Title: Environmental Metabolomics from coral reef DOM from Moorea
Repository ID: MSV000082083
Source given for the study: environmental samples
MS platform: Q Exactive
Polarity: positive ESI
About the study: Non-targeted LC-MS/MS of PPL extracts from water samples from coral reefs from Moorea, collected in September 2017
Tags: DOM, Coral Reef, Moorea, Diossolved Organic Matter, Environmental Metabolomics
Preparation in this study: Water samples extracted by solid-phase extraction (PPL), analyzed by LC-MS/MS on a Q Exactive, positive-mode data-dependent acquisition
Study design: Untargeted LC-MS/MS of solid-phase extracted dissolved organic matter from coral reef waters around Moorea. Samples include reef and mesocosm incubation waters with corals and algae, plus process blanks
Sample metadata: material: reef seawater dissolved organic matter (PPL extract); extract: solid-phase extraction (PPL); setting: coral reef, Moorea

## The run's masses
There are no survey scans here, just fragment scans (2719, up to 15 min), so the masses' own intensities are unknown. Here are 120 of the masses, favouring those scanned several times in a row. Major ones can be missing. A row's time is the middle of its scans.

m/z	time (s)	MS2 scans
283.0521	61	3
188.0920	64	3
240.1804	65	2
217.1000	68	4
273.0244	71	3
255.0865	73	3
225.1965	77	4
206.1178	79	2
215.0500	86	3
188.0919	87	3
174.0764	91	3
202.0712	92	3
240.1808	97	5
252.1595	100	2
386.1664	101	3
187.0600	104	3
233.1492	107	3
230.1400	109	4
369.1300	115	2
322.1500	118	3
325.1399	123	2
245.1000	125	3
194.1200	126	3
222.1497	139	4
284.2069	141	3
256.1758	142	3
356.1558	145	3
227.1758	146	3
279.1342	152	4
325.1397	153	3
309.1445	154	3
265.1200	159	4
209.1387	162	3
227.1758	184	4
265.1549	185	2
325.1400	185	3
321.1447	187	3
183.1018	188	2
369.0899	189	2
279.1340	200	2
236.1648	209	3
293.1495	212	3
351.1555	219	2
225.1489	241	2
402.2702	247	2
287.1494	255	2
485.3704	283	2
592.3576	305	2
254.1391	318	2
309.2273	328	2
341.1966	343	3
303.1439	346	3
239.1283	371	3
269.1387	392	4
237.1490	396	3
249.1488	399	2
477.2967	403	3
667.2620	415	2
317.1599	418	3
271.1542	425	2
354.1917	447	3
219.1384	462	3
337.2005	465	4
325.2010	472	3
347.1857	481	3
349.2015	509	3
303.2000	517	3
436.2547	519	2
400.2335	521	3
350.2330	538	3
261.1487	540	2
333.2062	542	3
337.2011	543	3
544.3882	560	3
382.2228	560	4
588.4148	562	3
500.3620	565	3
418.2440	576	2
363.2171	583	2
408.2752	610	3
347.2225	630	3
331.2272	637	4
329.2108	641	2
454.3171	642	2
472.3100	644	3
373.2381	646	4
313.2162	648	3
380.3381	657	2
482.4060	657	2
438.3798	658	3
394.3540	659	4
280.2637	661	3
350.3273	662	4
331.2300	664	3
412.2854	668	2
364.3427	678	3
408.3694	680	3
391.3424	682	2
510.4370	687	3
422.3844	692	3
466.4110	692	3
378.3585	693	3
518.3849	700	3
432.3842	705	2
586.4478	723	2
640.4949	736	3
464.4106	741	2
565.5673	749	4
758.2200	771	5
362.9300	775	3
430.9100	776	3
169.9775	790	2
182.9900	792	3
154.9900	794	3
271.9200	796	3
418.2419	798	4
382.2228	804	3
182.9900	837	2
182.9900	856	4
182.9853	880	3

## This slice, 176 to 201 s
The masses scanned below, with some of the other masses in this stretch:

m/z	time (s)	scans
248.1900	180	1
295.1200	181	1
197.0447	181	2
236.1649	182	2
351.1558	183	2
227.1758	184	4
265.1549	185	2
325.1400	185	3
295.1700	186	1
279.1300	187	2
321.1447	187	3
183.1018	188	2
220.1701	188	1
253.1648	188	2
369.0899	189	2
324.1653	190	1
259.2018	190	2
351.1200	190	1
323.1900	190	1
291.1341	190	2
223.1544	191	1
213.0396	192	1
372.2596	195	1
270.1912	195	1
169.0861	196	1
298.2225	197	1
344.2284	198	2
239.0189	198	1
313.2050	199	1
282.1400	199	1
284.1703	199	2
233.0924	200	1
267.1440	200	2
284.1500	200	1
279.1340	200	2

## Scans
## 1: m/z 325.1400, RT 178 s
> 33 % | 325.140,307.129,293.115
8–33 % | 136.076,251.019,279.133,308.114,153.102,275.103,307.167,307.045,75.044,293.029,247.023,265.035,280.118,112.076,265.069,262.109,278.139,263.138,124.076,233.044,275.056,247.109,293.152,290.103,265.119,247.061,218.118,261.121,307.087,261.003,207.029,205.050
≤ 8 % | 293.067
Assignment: The ion is C15H21N2O6+.
Peaks:
m/z 75.044 C3H7O2+
m/z 112.076 C6H10NO+
m/z 124.076 C7H10NO+
m/z 136.076 C8H10NO+
m/z 153.102 C8H13N2O+
m/z 205.050 C11H9O4+
m/z 207.029 C10H7O5+
m/z 218.118 C13H16NO2+
m/z 233.044 C12H9O5+
m/z 247.061 C13H11O5+
m/z 263.138 C14H19N2O3+ loss of CH2O3
m/z 265.119 C13H17N2O4+ loss of C2H4O2
m/z 275.103 C14H15N2O4+
m/z 279.133 C14H19N2O4+ loss of CH2O2
m/z 280.118 C14H18NO5+ loss of CH3NO
m/z 290.103 C15H16NO5+ loss of H2O + NH3
m/z 307.129 C15H19N2O5+ loss of H2O
m/z 308.114 C15H18NO6+ loss of NH3
m/z 325.140 precursor

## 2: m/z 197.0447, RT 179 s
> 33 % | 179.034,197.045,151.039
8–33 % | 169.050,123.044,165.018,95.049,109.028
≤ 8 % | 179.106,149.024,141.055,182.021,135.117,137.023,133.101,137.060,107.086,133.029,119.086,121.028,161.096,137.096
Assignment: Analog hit: 3,4-dihydroxyphenylglycol | OCC(O)c1ccc(O)c(O)c1 | [M+H-H2O]+ | delta +43.9898 | +CO2. That gives C9H9O5+. Treat the relationship as a lead only.
Peaks:
m/z 95.049 C6H7O+
m/z 109.028 C6H5O2+ loss of C3H4O3
m/z 123.044 C7H7O2+ loss of C2H2O3
m/z 137.023 C7H5O3+ loss of C2H4O2
m/z 141.055 C7H9O3+ loss of C2O2
m/z 151.039 C8H7O3+ loss of CH2O2
m/z 169.050 C8H9O4+ loss of CO
m/z 179.034 C9H7O4+ loss of H2O
m/z 197.045 precursor

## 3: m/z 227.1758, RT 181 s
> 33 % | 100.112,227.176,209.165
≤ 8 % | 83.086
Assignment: The ion is C12H23N2O2+.
Peaks:
m/z 100.112 C6H14N+
m/z 209.165 C12H21N2O+ loss of H2O
m/z 227.176 precursor

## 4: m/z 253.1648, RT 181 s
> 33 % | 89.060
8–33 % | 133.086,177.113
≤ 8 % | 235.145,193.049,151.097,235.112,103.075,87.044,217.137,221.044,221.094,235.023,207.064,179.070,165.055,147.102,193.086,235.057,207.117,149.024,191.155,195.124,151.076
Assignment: Likely formula C11H24O6 ([M+H]+, ion C11H25O6+). Likely class: Organooxygen compounds.
Peaks:
m/z 87.044 C4H7O2+
m/z 89.060 C4H9O2+
m/z 103.075 C5H11O2+
m/z 133.086 C6H13O3+
m/z 151.097 C6H15O4+
m/z 177.113 C8H17O4+ loss of C3H8O2

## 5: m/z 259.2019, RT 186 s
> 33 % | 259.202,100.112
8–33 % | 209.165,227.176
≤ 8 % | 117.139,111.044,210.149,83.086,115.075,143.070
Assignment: Likely formula C13H26N2O3 ([M+H]+, ion C13H27N2O3+).
Structure candidates for C13H26N2O3 [M+H]+, most likely first:
methyl 6-(6-aminohexylamino)-6-oxohexanoate, COC(=O)CCCCC(=O)NCCCCCCN, p=0.45
7-(6-aminohexylamino)-7-oxoheptanoic acid, NCCCCCCNC(=O)CCCCCC(=O)O, p=0.18
not listed, p=0.37
Peaks:
m/z 100.112 C6H14N+
m/z 111.044 C6H7O2+
m/z 117.139 C6H17N2+
m/z 209.165 C12H21N2O+
m/z 210.149 C12H20NO2+
m/z 227.176 C12H23N2O2+ loss of CH4O
m/z 259.202 precursor

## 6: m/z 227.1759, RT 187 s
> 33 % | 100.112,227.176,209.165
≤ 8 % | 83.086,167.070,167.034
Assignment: The ion is C12H23N2O2+.
Peaks:
m/z 100.112 C6H14N+
m/z 209.165 C12H21N2O+ loss of H2O
m/z 227.176 precursor

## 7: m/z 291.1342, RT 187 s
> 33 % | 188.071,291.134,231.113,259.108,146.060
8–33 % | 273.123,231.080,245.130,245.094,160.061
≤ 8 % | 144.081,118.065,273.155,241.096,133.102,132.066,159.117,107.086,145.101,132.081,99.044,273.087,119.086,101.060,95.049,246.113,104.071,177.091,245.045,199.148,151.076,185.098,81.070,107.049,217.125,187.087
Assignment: The ion is C15H19N2O4+.
Peaks:
m/z 118.065 C8H8N+
m/z 133.102 C10H13+
m/z 144.081 C10H10N+
m/z 146.060 C9H8NO+
m/z 160.061 C6H10NO4+
m/z 188.071 C11H10NO2+
m/z 231.113 C13H15N2O2+ loss of C2H4O2
m/z 259.108 C14H15N2O3+ loss of CH4O
m/z 273.123 C15H17N2O3+ loss of H2O
m/z 291.134 precursor

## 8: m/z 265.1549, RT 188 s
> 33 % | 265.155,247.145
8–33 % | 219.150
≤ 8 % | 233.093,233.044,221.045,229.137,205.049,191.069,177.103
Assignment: Likely formula C14H20N2O3 ([M+H]+, ion C14H21N2O3+).
Peaks:
m/z 219.150 C13H19N2O+ loss of CH2O2
m/z 247.145 C14H19N2O2+ loss of H2O
m/z 265.155 precursor

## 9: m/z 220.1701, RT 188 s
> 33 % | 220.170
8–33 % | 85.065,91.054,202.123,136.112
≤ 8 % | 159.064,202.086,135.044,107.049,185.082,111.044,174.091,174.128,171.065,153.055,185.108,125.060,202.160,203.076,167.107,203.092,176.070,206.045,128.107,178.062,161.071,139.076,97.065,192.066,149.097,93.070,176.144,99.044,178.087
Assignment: Likely formula C14H21NO ([M+H]+, ion C14H22NO+).
Peaks:
m/z 85.065 C5H9O+
m/z 91.054 C7H7+
m/z 107.049 C7H7O+
m/z 136.112 C9H14N+ loss of C5H8O
m/z 174.128 C12H16N+ loss of C2H6O
m/z 202.160 C14H20N+ loss of H2O
m/z 220.170 precursor

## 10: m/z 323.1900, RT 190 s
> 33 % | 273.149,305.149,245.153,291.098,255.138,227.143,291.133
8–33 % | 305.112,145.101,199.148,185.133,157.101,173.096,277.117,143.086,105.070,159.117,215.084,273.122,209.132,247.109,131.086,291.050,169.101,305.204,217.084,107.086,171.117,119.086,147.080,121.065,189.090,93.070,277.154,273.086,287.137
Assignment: Small ions: 171.117 C13H15+, 159.117 C12H15+, 157.101 C12H13+, 145.101 C11H13+, 143.086 C11H11+, 131.086 C10H11+, 121.065 C8H9O+, 119.086 C9H11+, 107.086 C8H11+, 105.070 C8H9+, 93.070 C7H9+.

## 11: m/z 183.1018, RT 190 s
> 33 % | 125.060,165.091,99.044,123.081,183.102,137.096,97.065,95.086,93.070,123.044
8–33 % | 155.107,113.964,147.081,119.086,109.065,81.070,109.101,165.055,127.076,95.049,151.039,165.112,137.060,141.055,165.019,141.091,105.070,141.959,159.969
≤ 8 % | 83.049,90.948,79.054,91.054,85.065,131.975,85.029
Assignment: The ion is C10H15O3+. May be an in-source fragment.
Peaks:
m/z 79.054 C6H7+
m/z 81.070 C6H9+
m/z 83.049 C5H7O+
m/z 85.029 C4H5O2+ loss of C6H10O
m/z 85.065 C5H9O+ loss of C5H6O2
m/z 91.054 C7H7+ loss of C3H8O3
m/z 93.070 C7H9+ loss of C3H6O3
m/z 95.049 C6H7O+ loss of C4H8O2
m/z 95.086 C7H11+ loss of C3H4O3
m/z 97.065 C6H9O+ loss of C4H6O2
m/z 99.044 C5H7O2+ loss of C5H8O
m/z 105.070 C8H9+ loss of C2H6O3
m/z 109.065 C7H9O+ loss of C3H6O2
m/z 109.101 C8H13+ loss of C2H2O3
m/z 119.086 C9H11+ loss of CH2O2 + H2O
m/z 123.044 C7H7O2+ loss of C3H8O
m/z 123.081 C8H11O+ loss of C2H4O2
m/z 125.060 C7H9O2+ loss of C3H6O
m/z 127.076 C7H11O2+ loss of C3H4O
m/z 137.060 C8H9O2+ loss of C2H6O
m/z 137.096 C9H13O+ loss of CH2O2
m/z 141.055 C7H9O3+ loss of C3H6
m/z 141.091 C8H13O2+ loss of C2H2O
m/z 147.081 C10H11O+ loss of 2 H2O
m/z 155.107 C9H15O2+ loss of CO
m/z 165.091 C10H13O2+ loss of H2O
m/z 183.102 precursor

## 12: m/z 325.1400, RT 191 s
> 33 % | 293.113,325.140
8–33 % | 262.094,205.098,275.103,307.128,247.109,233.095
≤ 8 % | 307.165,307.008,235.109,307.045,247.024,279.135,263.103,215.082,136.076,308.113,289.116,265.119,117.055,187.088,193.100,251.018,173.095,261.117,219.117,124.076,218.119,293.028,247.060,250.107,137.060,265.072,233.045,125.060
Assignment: Ion formula probably C15H21N2O6+.
Peaks:
m/z 136.076 C8H10NO+
m/z 205.098 C11H13N2O2+
m/z 215.082 C12H11N2O2+
m/z 235.109 C12H15N2O3+ loss of C3H6O3
m/z 247.109 C13H15N2O3+ loss of C2H6O3
m/z 262.094 C13H14N2O4+•
m/z 263.103 C13H15N2O4+ loss of C2H6O2
m/z 275.103 C14H15N2O4+
m/z 279.135 C14H19N2O4+ loss of CH2O2
m/z 293.113 C14H17N2O5+ loss of CH4O
m/z 325.140 precursor

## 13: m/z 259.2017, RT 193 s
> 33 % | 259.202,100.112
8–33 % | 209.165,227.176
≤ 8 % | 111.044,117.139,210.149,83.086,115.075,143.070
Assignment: Likely formula C13H26N2O3 ([M+H]+, ion C13H27N2O3+).
Structure candidates for C13H26N2O3 [M+H]+, most likely first:
methyl 6-(6-aminohexylamino)-6-oxohexanoate, COC(=O)CCCCC(=O)NCCCCCCN, p=0.45
7-(6-aminohexylamino)-7-oxoheptanoic acid, NCCCCCCNC(=O)CCCCCC(=O)O, p=0.18
not listed, p=0.37
Peaks:
m/z 100.112 C6H14N+
m/z 111.044 C6H7O2+
m/z 117.139 C6H17N2+
m/z 209.165 C12H21N2O+
m/z 210.149 C12H20NO2+
m/z 227.176 C12H23N2O2+ loss of CH4O
m/z 259.202 precursor

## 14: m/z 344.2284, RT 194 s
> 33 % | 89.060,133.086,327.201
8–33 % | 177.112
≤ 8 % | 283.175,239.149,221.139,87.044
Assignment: [M+NH4]+ of C14H30O8: heptaethylene glycol, OCCOCCOCCOCCOCCOCCOCCO. Likely class: Organooxygen compounds.
Structure candidates for C14H30O8 [M+NH4]+, most likely first:
heptaethylene glycol, OCCOCCOCCOCCOCCOCCOCCO, p=0.96
not listed, p=0.04
Peaks:
m/z 89.060 C4H9O2+ (*CCOCCO)
m/z 133.086 C6H13O3+ (*CCOCCOCCO)
m/z 177.112 C8H17O4+ (*CCOCCOCCOCCO)
m/z 327.201 C14H31O8+ loss of NH3

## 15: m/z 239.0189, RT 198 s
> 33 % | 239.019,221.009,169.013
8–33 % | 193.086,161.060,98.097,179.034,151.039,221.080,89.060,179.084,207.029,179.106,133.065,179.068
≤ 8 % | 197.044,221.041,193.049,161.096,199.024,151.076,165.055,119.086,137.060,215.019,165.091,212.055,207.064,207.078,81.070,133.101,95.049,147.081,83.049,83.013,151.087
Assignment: The ion is C10H7O7+.

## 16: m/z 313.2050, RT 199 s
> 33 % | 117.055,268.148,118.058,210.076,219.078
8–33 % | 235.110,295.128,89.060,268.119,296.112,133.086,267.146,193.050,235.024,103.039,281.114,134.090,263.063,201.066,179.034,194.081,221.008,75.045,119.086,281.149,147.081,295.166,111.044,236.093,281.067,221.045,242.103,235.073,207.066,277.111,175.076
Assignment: Precursor loses C2H7N to 268.148. Small ions: 119.086 C9H11+, 111.044 C6H7O2+, 103.039 C4H7O3+, 89.060 C4H9O2+, 75.045 C3H7O2+. Commonly read as 89.060 (polyethylene glycol unit), though other structures fit.

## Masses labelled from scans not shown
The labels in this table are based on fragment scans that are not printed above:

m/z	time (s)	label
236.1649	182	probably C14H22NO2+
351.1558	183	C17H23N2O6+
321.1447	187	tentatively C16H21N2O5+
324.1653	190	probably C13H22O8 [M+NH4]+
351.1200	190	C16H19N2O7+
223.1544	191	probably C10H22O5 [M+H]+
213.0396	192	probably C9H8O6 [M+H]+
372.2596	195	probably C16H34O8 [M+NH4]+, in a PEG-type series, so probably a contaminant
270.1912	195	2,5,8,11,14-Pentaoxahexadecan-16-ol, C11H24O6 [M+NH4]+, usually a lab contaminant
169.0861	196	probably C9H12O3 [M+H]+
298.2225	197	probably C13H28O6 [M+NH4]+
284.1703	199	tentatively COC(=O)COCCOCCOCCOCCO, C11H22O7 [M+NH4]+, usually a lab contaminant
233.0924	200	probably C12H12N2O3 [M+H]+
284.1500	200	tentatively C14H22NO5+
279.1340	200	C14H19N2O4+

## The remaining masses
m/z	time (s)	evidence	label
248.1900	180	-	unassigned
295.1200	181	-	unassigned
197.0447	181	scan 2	C9H9O5+
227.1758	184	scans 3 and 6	C12H23N2O2+
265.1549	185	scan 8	probably C14H20N2O3 [M+H]+
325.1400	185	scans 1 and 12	C15H21N2O6+
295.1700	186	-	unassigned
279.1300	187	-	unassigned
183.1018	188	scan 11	C10H15O3+
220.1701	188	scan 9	probably C14H21NO [M+H]+
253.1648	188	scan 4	probably C11H24O6 [M+H]+
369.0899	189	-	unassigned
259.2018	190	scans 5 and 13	probably C13H26N2O3 [M+H]+
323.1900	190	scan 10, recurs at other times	unassigned (perhaps background, or a peak's tail)
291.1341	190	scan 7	C15H19N2O4+
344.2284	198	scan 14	heptaethylene glycol, C14H30O8 [M+NH4]+, usually a lab contaminant
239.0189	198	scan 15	probably C10H7O7+
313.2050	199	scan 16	unassigned
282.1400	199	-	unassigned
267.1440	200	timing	probably [M+H]+ of the molecule that gives 284.1703 (tentatively COC(=O)COCCOCCOCCOCCO), usually a lab contaminant

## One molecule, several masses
- At 199 s, 2 masses probably come from one molecule, tentatively COC(=O)COCCOCCOCCOCCO (C11H22O7), usually a lab contaminant: 284.1703 [M+NH4]+ and 267.1440 [M+H]+.